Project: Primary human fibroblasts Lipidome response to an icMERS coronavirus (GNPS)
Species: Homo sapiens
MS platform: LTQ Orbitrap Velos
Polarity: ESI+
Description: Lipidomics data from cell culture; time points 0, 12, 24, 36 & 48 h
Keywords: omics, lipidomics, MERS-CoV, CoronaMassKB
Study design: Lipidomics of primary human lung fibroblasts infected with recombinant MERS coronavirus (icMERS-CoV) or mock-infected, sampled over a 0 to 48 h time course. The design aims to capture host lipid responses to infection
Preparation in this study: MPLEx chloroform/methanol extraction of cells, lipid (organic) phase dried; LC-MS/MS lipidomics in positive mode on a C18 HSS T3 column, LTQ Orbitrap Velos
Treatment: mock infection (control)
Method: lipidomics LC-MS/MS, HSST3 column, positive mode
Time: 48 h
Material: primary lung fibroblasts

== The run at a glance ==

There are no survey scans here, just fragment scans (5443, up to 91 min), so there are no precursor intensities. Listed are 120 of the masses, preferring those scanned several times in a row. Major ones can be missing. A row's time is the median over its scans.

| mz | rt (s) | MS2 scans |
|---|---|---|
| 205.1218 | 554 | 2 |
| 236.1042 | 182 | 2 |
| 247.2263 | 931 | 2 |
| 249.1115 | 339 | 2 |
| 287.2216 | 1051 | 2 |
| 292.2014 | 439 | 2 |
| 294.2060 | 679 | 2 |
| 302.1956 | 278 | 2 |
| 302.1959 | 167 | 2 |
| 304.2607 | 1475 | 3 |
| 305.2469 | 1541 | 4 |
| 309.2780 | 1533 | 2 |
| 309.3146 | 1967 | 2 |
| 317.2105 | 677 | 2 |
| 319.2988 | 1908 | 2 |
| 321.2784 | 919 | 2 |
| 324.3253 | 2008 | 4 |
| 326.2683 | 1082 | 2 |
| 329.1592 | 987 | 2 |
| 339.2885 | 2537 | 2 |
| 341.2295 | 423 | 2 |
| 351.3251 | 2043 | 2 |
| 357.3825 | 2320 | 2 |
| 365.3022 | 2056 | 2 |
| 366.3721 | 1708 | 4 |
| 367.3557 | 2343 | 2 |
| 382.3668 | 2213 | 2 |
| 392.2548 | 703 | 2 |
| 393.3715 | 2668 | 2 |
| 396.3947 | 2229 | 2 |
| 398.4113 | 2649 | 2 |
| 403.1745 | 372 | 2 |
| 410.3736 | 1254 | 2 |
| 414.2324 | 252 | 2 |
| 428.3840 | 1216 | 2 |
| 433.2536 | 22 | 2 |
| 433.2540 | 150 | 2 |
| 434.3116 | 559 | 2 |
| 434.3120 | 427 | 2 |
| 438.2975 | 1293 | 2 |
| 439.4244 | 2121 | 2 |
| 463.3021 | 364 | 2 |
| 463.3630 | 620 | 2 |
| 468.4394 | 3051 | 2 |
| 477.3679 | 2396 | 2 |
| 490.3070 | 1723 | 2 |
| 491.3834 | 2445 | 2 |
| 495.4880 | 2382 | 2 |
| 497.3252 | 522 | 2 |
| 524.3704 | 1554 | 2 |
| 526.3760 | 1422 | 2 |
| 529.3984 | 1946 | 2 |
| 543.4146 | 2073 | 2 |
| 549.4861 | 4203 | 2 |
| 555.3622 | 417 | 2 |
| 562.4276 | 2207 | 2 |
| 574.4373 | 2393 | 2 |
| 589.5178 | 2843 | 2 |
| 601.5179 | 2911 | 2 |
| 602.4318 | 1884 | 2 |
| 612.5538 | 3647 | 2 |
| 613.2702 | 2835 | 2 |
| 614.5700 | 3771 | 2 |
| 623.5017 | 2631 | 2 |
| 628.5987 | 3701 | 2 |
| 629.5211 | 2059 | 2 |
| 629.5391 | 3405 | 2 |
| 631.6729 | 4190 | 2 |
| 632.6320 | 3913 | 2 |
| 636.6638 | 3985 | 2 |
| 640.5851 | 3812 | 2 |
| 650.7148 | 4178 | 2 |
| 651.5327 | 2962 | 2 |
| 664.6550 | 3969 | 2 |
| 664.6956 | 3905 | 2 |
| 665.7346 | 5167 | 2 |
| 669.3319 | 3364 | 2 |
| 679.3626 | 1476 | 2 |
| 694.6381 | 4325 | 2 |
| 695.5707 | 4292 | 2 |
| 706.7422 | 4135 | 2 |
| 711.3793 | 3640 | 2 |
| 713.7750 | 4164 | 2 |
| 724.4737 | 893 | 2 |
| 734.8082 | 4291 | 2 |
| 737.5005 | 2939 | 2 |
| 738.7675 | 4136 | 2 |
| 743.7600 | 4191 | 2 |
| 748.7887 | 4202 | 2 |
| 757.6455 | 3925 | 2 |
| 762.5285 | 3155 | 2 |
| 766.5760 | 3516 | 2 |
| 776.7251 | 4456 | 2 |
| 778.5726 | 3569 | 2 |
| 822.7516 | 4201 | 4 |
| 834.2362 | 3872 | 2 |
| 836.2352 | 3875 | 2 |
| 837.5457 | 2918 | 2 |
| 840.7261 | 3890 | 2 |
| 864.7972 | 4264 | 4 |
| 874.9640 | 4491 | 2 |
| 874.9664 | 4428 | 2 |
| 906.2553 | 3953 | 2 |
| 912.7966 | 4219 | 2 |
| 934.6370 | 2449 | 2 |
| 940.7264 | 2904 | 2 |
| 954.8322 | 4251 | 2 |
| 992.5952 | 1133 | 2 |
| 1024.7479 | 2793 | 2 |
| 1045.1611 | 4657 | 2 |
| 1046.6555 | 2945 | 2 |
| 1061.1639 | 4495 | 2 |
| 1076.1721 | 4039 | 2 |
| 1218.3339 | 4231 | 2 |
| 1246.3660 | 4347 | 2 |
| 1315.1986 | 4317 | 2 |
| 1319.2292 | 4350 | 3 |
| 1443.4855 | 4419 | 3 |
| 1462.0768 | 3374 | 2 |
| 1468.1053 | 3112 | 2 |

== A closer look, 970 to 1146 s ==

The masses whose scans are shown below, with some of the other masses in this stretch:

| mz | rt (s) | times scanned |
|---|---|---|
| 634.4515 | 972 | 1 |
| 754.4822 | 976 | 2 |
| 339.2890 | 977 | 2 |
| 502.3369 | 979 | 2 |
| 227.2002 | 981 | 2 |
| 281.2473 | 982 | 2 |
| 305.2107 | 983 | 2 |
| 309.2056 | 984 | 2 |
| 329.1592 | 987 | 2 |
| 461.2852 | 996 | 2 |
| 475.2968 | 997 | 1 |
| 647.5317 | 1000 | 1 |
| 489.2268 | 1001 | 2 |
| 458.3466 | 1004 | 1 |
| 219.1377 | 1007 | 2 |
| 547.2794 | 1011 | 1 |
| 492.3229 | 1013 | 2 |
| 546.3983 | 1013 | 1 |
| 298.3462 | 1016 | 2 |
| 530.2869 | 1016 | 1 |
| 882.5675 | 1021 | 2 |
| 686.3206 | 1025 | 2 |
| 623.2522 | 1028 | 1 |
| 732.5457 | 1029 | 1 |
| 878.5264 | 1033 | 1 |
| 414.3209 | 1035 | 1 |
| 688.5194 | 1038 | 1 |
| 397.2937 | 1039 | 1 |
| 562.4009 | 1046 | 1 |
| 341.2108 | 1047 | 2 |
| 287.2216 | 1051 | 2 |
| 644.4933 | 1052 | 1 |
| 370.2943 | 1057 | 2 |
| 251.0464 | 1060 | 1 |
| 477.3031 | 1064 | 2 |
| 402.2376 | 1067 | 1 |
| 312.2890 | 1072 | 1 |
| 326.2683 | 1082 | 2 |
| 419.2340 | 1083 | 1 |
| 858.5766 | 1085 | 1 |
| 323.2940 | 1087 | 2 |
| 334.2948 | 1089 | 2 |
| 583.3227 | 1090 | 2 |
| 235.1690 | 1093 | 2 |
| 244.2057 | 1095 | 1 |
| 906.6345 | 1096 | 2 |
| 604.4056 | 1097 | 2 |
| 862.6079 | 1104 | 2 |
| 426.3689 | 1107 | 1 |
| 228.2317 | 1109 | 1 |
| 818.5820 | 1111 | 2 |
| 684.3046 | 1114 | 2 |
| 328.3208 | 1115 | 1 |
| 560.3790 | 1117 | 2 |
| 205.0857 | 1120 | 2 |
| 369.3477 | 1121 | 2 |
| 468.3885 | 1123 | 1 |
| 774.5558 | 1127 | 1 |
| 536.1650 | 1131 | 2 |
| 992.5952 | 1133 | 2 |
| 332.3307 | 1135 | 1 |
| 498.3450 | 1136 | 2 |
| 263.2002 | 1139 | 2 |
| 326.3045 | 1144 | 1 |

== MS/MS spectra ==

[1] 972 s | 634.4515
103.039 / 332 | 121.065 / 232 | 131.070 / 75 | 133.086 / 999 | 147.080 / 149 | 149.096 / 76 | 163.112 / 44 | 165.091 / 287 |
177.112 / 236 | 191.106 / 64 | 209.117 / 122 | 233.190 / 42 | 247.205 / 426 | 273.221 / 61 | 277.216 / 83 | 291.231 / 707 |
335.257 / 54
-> Nonoxynol-9, CCCCCCCCCc1ccc(OCCOCCOCCOCCOCCOCCOCCOCCOCCO)cc1 or a close isomer (C33H60O10, [M+NH4]+). Confidence 0.96. Likely class: Phenol ethers.
Peaks:
103.039 C4H7O3+
121.065 C8H9O+
131.070 C6H11O3+
133.086 C6H13O3+
147.080 C10H11O+
149.096 C10H13O+
163.112 C11H15O+
165.091 C10H13O2+
177.112 C8H17O4+
191.106 C12H15O2+
209.117 C12H17O3+
233.190 C16H25O+
247.205 C17H27O+
273.221 C19H29O+
277.216 C18H29O2+
291.231 C19H31O2+
335.257 C21H35O3+
Ranked candidates for C33H60O10 [M+NH4]+:
Nonoxynol-9, CCCCCCCCCc1ccc(OCCOCCOCCOCCOCCOCCOCCOCCOCCO)cc1 (26%)
CCC(C)CCC(CC)c1ccc(OCCOCCOCCOCCOCCOCCOCCOCCOCCO)cc1 (7%)
CCC(C)CC(C)(CC)c1ccc(OCCOCCOCCOCCOCCOCCOCCOCCOCCO)cc1 (6%)
CCCCCCC(C)(C)c1ccc(OCCOCCOCCOCCOCCOCCOCCOCCOCCO)cc1 (5%)
not listed (56%)

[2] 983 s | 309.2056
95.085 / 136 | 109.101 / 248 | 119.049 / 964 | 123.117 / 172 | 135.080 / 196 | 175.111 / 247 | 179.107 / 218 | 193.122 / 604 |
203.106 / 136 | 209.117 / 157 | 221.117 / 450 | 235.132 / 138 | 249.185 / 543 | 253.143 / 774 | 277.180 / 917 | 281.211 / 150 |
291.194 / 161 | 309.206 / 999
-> Composition C18H29O4+; not identified further. Confidence 0.93.
Peaks:
95.085 C7H11+
109.101 C8H13+
119.049 C8H7O+ (C10H22O3 lost)
123.117 C9H15+ (C9H14O4 lost)
135.080 C9H11O+ (C9H18O3 lost)
175.111 C12H15O+ (C6H14O3 lost)
179.107 C11H15O2+ (C7H14O2 lost)
193.122 C12H17O2+ (C6H12O2 lost)
209.117 C12H17O3+ (C6H12O lost)
221.117 C13H17O3+ (C5H12O lost)
235.132 C14H19O3+ (C4H10O lost)
249.185 C16H25O2+ (C2H4O2 lost)
253.143 C14H21O4+ (C4H8 lost)
277.180 C17H25O3+ (CH4O lost)
281.211 C17H29O3+ (CO lost)
291.194 C18H27O3+ (H2O lost)
309.206 precursor

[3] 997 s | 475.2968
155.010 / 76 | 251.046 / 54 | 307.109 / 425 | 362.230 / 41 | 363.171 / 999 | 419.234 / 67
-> C28H44O4P+; most likely C28H43O4P as [M+H]+. No structure assigned. Confidence 0.96.
Peaks:
251.046 C12H12O4P+
307.109 C16H20O4P+ (C12H24 lost)
363.171 C20H28O4P+ (C8H16 lost)
419.234 C24H36O4P+ (C4H8 lost)
Ranked candidates for C28H43O4P [M+H]+:
bis(2,4-ditert-butylphenyl) hydrogen phosphate, CC(C)(C)c1ccc(OP(=O)(O)Oc2ccc(C(C)(C)C)cc2C(C)(C)C)c(C(C)(C)C)c1 (34%)
not listed (66%)

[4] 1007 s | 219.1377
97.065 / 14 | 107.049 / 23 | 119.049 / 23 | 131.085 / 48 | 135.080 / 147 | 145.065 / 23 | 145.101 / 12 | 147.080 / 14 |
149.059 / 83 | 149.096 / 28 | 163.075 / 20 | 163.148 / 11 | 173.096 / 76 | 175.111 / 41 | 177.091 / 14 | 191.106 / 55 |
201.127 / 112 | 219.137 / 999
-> Composition C14H19O2+; not identified further. Confidence 0.99.
Peaks:
97.065 C6H9O+ (C8H10O lost)
107.049 C7H7O+ (C7H12O lost)
119.049 C8H7O+ (C6H12O lost)
131.085 C10H11+ (C4H8O2 lost)
135.080 C9H11O+ (C5H8O lost)
145.065 C10H9O+ (C4H10O lost)
145.101 C11H13+ (C3H6O2 lost)
147.080 C10H11O+ (C4H8O lost)
149.059 C9H9O2+ (C5H10 lost)
149.096 C10H13O+ (C4H6O lost)
163.075 C10H11O2+ (C4H8 lost)
163.148 C12H19+ (C2O2 lost)
173.096 C12H13O+ (C2H6O lost)
175.111 C12H15O+ (C2H4O lost)
177.091 C11H13O2+ (C3H6 lost)
191.106 C12H15O2+ (C2H4 lost)
201.127 C14H17O+ (H2O lost)
219.137 precursor

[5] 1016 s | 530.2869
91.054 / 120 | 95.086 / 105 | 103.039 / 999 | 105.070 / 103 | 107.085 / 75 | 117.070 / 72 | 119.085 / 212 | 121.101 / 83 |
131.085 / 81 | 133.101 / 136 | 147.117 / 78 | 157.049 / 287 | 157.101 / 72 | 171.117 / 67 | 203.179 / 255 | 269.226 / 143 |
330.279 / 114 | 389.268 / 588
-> C26H45NO8P+; most likely C26H44NO8P as [M+H]+. No structure assigned. Confidence 0.98. Likely class: Glycerophospholipids.
Peaks:
91.054 C7H7+
95.086 C7H11+
103.039 C4H7O3+
105.070 C8H9+
107.085 C8H11+
117.070 C9H9+
119.085 C9H11+
121.101 C9H13+
131.085 C10H11+
133.101 C10H13+
147.117 C11H15+
157.049 C7H9O4+
157.101 C12H13+
171.117 C13H15+
203.179 C15H23+
269.226 C20H29+
330.279 C22H36NO+
389.268 C24H37O4+ (C2H8NO4P lost)
Ranked candidates for C26H44NO8P [M+H]+:
CCCCCC=CCC=CCC=CCC=CCCCC(=O)OCC(COP(=O)(O)OCCN)OC=O (in silico) (7%)
CCCCCC=CCC=CCC=CCC=CCCCC(=O)OC(COC=O)COP(=O)(O)OCCN (in silico) (6%)
not listed (87%)

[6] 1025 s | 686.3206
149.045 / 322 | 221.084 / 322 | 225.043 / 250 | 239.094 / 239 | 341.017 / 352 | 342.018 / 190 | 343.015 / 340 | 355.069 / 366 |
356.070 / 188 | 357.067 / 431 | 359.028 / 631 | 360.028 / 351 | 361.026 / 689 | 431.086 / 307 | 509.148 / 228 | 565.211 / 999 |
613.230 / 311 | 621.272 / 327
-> No confident formula. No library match.

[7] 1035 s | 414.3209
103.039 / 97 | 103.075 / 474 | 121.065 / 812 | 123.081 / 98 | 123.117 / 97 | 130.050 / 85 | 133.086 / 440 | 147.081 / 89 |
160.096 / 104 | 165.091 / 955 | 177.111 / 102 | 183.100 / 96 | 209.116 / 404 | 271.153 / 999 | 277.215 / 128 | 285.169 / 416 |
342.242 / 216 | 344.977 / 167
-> C23H44NO5+; most likely C23H40O5 as [M+NH4]+. No structure assigned. Confidence 0.93.
Peaks:
103.039 C4H7O3+
103.075 C5H11O2+
121.065 C8H9O+
123.081 C8H11O+
123.117 C9H15+
147.081 C10H11O+
160.096 C7H14NO3+
165.091 C10H13O2+
183.100 C10H15O3+
209.116 C12H17O3+
271.153 C14H23O5+ (C9H21N lost)
285.169 C15H25O5+ (C8H19N lost)
Ranked candidates for C23H40O5 [M+NH4]+:
CCCCCCC(C)(C)c1ccc(OCCOCCOCCOCCO)cc1 (18%)
not listed (82%)

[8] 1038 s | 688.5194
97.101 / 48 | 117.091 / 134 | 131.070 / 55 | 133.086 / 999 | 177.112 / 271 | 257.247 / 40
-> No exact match. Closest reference: Polidocanol, CCCCCCCCCCCCOCCOCCOCCOCCOCCOCCOCCOCCOCCO ([M+NH4]+ 600.4681), shifted by +88.0524 (+C4H8O2). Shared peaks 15, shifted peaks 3. That gives C34H70O12 ([M+NH4]+). The link is tentative.
Peaks:
97.101 C7H13+
117.091 C6H13O2+
131.070 C6H11O3+
133.086 C6H13O3+
177.112 C8H17O4+
257.247 C16H33O2+

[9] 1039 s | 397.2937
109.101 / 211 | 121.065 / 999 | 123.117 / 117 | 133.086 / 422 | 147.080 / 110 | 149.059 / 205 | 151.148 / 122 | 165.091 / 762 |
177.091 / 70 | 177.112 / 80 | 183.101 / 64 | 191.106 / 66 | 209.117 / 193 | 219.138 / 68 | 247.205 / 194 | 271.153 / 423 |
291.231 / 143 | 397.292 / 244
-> Comes out with scan 7, and together they fit one molecule, C23H40O5, as [M+NH4]+ there and [M+H]+ here. [M+H]+ of C23H40O5; a weak lead is nonoxynol 4, CCCCCCCCCc1ccc(OCCOCCOCCOCCO)cc1 or something close to it. Confidence 0.51.
Peaks:
109.101 C8H13+
121.065 C8H9O+
123.117 C9H15+
147.080 C10H11O+
149.059 C9H9O2+
151.148 C11H19+
165.091 C10H13O2+
177.091 C11H13O2+
183.101 C10H15O3+
191.106 C12H15O2+
209.117 C12H17O3+ (C11H24O2 lost)
247.205 C17H27O+ (C6H14O4 lost)
271.153 C14H23O5+ (C9H18 lost)
291.231 C19H31O2+ (C4H10O3 lost)
397.292 precursor
Ranked candidates for C23H40O5 [M+H]+:
nonoxynol 4, CCCCCCCCCc1ccc(OCCOCCOCCOCCO)cc1 (5%)
CCCCCCC(C)(C)c1ccc(OCCOCCOCCOCCO)cc1 (5%)
not listed (90%)

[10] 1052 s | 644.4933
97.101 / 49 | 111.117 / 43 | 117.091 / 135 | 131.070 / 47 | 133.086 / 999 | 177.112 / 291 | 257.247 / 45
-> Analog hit: Polidocanol | CCCCCCCCCCCCOCCOCCOCCOCCOCCOCCOCCOCCOCCO | [M+NH4]+ | delta +44.0262 | +C2H4O. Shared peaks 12, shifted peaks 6. Ion C32H70NO11+, neutral C32H66O11. The scaffold is a hypothesis.
Peaks:
97.101 C7H13+
111.117 C8H15+
117.091 C6H13O2+
131.070 C6H11O3+
133.086 C6H13O3+
177.112 C8H17O4+
257.247 C16H33O2+

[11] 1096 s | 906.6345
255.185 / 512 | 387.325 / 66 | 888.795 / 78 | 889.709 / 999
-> Ion formula probably C44H92NO17+. A better scan would help confirm this. Much of the strong signal is not assigned to this ion.

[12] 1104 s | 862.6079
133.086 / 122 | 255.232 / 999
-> [M+NH4]+ of C42H84O16; a weak lead is CCCCCCCCCCCCCC(=O)OCCOCCOCCOCCOCCOCCOCCOCCOCCOCCOCCOCCOCCOCCO or something close to it. Confidence 0.52. Likely class: Fatty Acyls.
Peaks:
133.086 C6H13O3+
255.232 C16H31O2+

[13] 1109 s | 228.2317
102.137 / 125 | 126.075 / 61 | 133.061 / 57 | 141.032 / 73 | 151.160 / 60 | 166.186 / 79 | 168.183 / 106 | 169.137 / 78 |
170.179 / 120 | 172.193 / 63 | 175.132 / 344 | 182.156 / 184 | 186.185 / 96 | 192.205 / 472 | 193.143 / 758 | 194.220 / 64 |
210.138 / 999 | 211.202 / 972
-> Ion formula probably C14H30NO+. Much of the strong signal is not assigned to this ion.

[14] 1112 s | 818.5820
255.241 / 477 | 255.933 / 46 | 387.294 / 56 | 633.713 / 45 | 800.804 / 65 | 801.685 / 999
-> Composition C40H84NO15+; not identified further. A better scan would help confirm this. Much of the strong signal is not assigned to this ion.

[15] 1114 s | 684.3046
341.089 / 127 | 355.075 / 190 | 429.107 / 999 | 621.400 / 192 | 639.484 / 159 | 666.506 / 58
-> Reads as siloxane background ion. A better scan would help confirm this. Confidence 0.93.

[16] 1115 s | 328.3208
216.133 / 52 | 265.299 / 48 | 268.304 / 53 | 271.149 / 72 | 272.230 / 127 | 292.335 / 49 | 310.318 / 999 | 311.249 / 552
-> Ion formula probably C20H42NO2+. Much of the strong signal is not assigned to this ion.

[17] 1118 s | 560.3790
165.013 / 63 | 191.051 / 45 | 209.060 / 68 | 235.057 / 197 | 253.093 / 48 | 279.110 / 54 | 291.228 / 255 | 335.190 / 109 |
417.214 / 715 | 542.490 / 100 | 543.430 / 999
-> Ion formula probably C29H54NO9+. A better scan would help confirm this. Much of the strong signal is not assigned to this ion.

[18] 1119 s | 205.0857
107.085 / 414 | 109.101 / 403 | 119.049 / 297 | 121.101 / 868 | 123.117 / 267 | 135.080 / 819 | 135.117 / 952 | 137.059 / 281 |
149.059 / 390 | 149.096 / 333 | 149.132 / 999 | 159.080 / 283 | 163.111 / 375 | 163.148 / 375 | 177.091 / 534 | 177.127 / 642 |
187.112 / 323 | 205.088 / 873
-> Composition C12H13O3+; not identified further. Confidence 0.94.
Peaks:
107.085 C8H11+ (C4H2O3 lost)
119.049 C8H7O+ (C4H6O2 lost)
121.101 C9H13+ (C3O3 lost)
135.080 C9H11O+ (C3H2O2 lost)
137.059 C8H9O2+ (C4H4O lost)
149.059 C9H9O2+ (C3H4O lost)
149.096 C10H13O+ (C2O2 lost)
159.080 C11H11O+ (CH2O2 lost)
177.091 C11H13O2+ (CO lost)
205.088 precursor

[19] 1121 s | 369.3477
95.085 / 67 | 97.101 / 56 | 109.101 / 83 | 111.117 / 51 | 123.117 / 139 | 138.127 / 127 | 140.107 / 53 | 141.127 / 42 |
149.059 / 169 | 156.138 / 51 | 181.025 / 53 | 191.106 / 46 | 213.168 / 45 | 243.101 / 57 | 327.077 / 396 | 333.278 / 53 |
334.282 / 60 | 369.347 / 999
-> By mass alone: 138.127 C9H16N+, 123.117 C9H15+, 111.117 C8H15+, 109.101 C8H13+, 97.101 C7H13+, 95.085 C7H11+. No confident formula. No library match.

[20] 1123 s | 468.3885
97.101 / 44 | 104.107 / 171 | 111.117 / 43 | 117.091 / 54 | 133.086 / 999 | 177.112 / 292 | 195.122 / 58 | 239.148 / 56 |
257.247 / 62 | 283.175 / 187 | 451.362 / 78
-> [M+NH4]+ of C24H50O7; a weak lead is Hexaethylene glycol monododecyl ether, CCCCCCCCCCCCOCCOCCOCCOCCOCCOCCO or something close to it. Confidence 0.52. Likely class: Organooxygen compounds.
Peaks:
97.101 C7H13+
111.117 C8H15+
117.091 C6H13O2+
195.122 C8H19O5+
239.148 C10H23O6+
257.247 C16H33O2+
283.175 C12H27O7+ (C12H27N lost)
451.362 C24H51O7+ (NH3 lost)
Ranked candidates for C24H50O7 [M+NH4]+:
Hexaethylene glycol monododecyl ether, CCCCCCCCCCCCOCCOCCOCCOCCOCCOCCO (43%)
not listed (57%)

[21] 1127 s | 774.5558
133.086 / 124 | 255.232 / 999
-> [M+NH4]+ of C38H76O14; a weak lead is CCCCCCCCCCCCCC(=O)OCCOCCOCCOCCOCCOCCOCCOCCOCCOCCOCCOCCO or something close to it. Confidence 0.51.
Peaks:
133.086 C6H13O3+
255.232 C16H31O2+
Ranked candidates for C38H76O14 [M+NH4]+:
CCCCCCCCCCCCCC(=O)OCCOCCOCCOCCOCCOCCOCCOCCOCCOCCOCCOCCO (32%)
not listed (68%)

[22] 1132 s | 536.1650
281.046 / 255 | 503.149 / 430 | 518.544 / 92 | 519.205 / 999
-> Reads as siloxane background ion. A better scan would help confirm this. Confidence 0.93.

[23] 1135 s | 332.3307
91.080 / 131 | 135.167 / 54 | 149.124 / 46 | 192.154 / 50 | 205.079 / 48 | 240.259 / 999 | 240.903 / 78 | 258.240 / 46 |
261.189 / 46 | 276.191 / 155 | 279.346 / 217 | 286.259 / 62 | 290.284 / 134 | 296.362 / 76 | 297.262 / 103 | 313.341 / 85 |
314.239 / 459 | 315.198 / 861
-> Ion formula probably C23H42N+.

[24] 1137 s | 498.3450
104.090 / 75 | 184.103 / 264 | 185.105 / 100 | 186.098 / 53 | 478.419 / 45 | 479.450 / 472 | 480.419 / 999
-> Ion formula probably C24H51NO7P+. What was isolated is the M+2 isotope of that ion.

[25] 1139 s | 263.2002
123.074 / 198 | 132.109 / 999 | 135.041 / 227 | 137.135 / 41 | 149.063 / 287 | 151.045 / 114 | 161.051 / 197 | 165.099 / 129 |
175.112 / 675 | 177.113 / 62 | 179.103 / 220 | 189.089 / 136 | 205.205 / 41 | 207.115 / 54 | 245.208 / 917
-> Composition C17H27O2+; not identified further. A better scan would help confirm this. Much of the strong signal is not assigned to this ion.

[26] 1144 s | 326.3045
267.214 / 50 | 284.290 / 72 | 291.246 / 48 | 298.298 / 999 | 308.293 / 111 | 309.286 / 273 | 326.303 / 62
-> Composition C20H40NO2+; not identified further. Much of the strong signal is not assigned to this ion.

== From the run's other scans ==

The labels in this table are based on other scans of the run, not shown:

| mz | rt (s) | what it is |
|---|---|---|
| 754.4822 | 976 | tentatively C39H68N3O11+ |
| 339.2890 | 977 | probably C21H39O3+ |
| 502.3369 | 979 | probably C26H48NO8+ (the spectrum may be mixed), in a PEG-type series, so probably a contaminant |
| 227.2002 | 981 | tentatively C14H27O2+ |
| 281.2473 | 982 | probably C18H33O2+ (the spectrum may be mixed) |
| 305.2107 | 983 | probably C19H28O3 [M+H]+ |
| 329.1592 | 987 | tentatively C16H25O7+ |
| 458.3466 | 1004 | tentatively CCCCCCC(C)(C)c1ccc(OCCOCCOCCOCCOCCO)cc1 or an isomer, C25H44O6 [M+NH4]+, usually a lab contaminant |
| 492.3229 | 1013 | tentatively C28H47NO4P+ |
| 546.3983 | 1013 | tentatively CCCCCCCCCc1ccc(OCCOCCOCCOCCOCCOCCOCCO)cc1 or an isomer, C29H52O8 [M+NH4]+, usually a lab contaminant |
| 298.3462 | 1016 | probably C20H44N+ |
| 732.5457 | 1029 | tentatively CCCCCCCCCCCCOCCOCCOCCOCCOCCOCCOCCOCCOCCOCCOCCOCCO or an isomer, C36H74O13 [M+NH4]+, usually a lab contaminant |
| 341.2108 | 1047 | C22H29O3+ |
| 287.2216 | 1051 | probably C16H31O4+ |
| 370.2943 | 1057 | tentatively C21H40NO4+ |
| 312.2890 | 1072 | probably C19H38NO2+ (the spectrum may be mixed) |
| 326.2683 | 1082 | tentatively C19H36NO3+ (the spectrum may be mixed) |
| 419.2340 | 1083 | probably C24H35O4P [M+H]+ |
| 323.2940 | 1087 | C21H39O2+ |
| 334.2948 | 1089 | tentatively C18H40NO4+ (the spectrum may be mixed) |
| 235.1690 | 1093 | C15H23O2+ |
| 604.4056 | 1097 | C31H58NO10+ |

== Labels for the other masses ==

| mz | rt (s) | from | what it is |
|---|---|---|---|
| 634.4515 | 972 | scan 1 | Nonoxynol-9 or an isomer, C33H60O10 [M+NH4]+, usually a lab contaminant |
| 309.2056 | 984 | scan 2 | C18H29O4+ |
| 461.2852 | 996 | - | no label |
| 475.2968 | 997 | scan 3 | probably C28H43O4P [M+H]+ |
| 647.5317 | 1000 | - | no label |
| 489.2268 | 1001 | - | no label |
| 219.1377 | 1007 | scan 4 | C14H19O2+ |
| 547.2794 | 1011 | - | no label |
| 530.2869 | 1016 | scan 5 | probably C26H44NO8P [M+H]+ |
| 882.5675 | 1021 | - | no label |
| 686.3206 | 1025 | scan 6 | no label |
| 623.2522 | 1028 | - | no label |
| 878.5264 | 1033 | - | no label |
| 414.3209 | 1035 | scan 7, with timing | probably [M+NH4]+ of the molecule that gives 397.2937 (tentatively nonoxynol 4 or an isomer), usually a lab contaminant |
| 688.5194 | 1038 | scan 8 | probably C34H70O12 [M+NH4]+ |
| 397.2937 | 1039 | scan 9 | tentatively nonoxynol 4 or an isomer, C23H40O5 [M+H]+, usually a lab contaminant |
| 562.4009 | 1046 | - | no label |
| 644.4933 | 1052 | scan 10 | probably C32H66O11 [M+NH4]+ |
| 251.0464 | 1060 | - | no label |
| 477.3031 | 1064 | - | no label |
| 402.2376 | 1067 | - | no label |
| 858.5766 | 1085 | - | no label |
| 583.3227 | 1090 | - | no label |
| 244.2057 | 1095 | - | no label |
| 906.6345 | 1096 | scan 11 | tentatively C44H92NO17+ (the spectrum may be mixed) |
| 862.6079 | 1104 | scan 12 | tentatively CCCCCCCCCCCCCC(=O)OCCOCCOCCOCCOCCOCCOCCOCCOCCOCCOCCOCCOCCOCCO or an isomer, C42H84O16 [M+NH4]+, usually a lab contaminant |
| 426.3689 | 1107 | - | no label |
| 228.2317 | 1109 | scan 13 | tentatively C14H30NO+ (the spectrum may be mixed) |
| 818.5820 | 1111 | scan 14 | probably C40H84NO15+ (the spectrum may be mixed) |
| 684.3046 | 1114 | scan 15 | probably a siloxane background ion |
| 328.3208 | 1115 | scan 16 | tentatively C20H42NO2+ (the spectrum may be mixed) |
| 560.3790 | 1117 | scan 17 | tentatively C29H54NO9+ (the spectrum may be mixed) |
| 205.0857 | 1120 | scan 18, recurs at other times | C12H13O3+ (perhaps background, or a peak's tail) |
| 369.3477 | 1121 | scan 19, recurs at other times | no label (perhaps background, or a peak's tail) |
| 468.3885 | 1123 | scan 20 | tentatively Hexaethylene glycol monododecyl ether or an isomer, C24H50O7 [M+NH4]+, usually a lab contaminant |
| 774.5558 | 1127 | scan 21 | tentatively CCCCCCCCCCCCCC(=O)OCCOCCOCCOCCOCCOCCOCCOCCOCCOCCOCCOCCO or an isomer, C38H76O14 [M+NH4]+, usually a lab contaminant |
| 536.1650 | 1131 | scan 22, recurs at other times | probably a siloxane background ion (perhaps background, or a peak's tail) |
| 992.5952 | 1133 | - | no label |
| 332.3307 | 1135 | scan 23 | tentatively C23H42N+ |
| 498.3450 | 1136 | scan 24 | perhaps an isotope peak of C24H51NO7P+ |
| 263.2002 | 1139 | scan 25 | probably C17H27O2+ (the spectrum may be mixed) |
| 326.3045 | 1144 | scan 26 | probably C20H40NO2+ (the spectrum may be mixed) |

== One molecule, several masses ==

- At 1039 s, 2 masses probably come from one molecule, tentatively nonoxynol 4 or an isomer (C23H40O5), usually a lab contaminant: 397.2937 [M+H]+ and 414.3209 [M+NH4]+.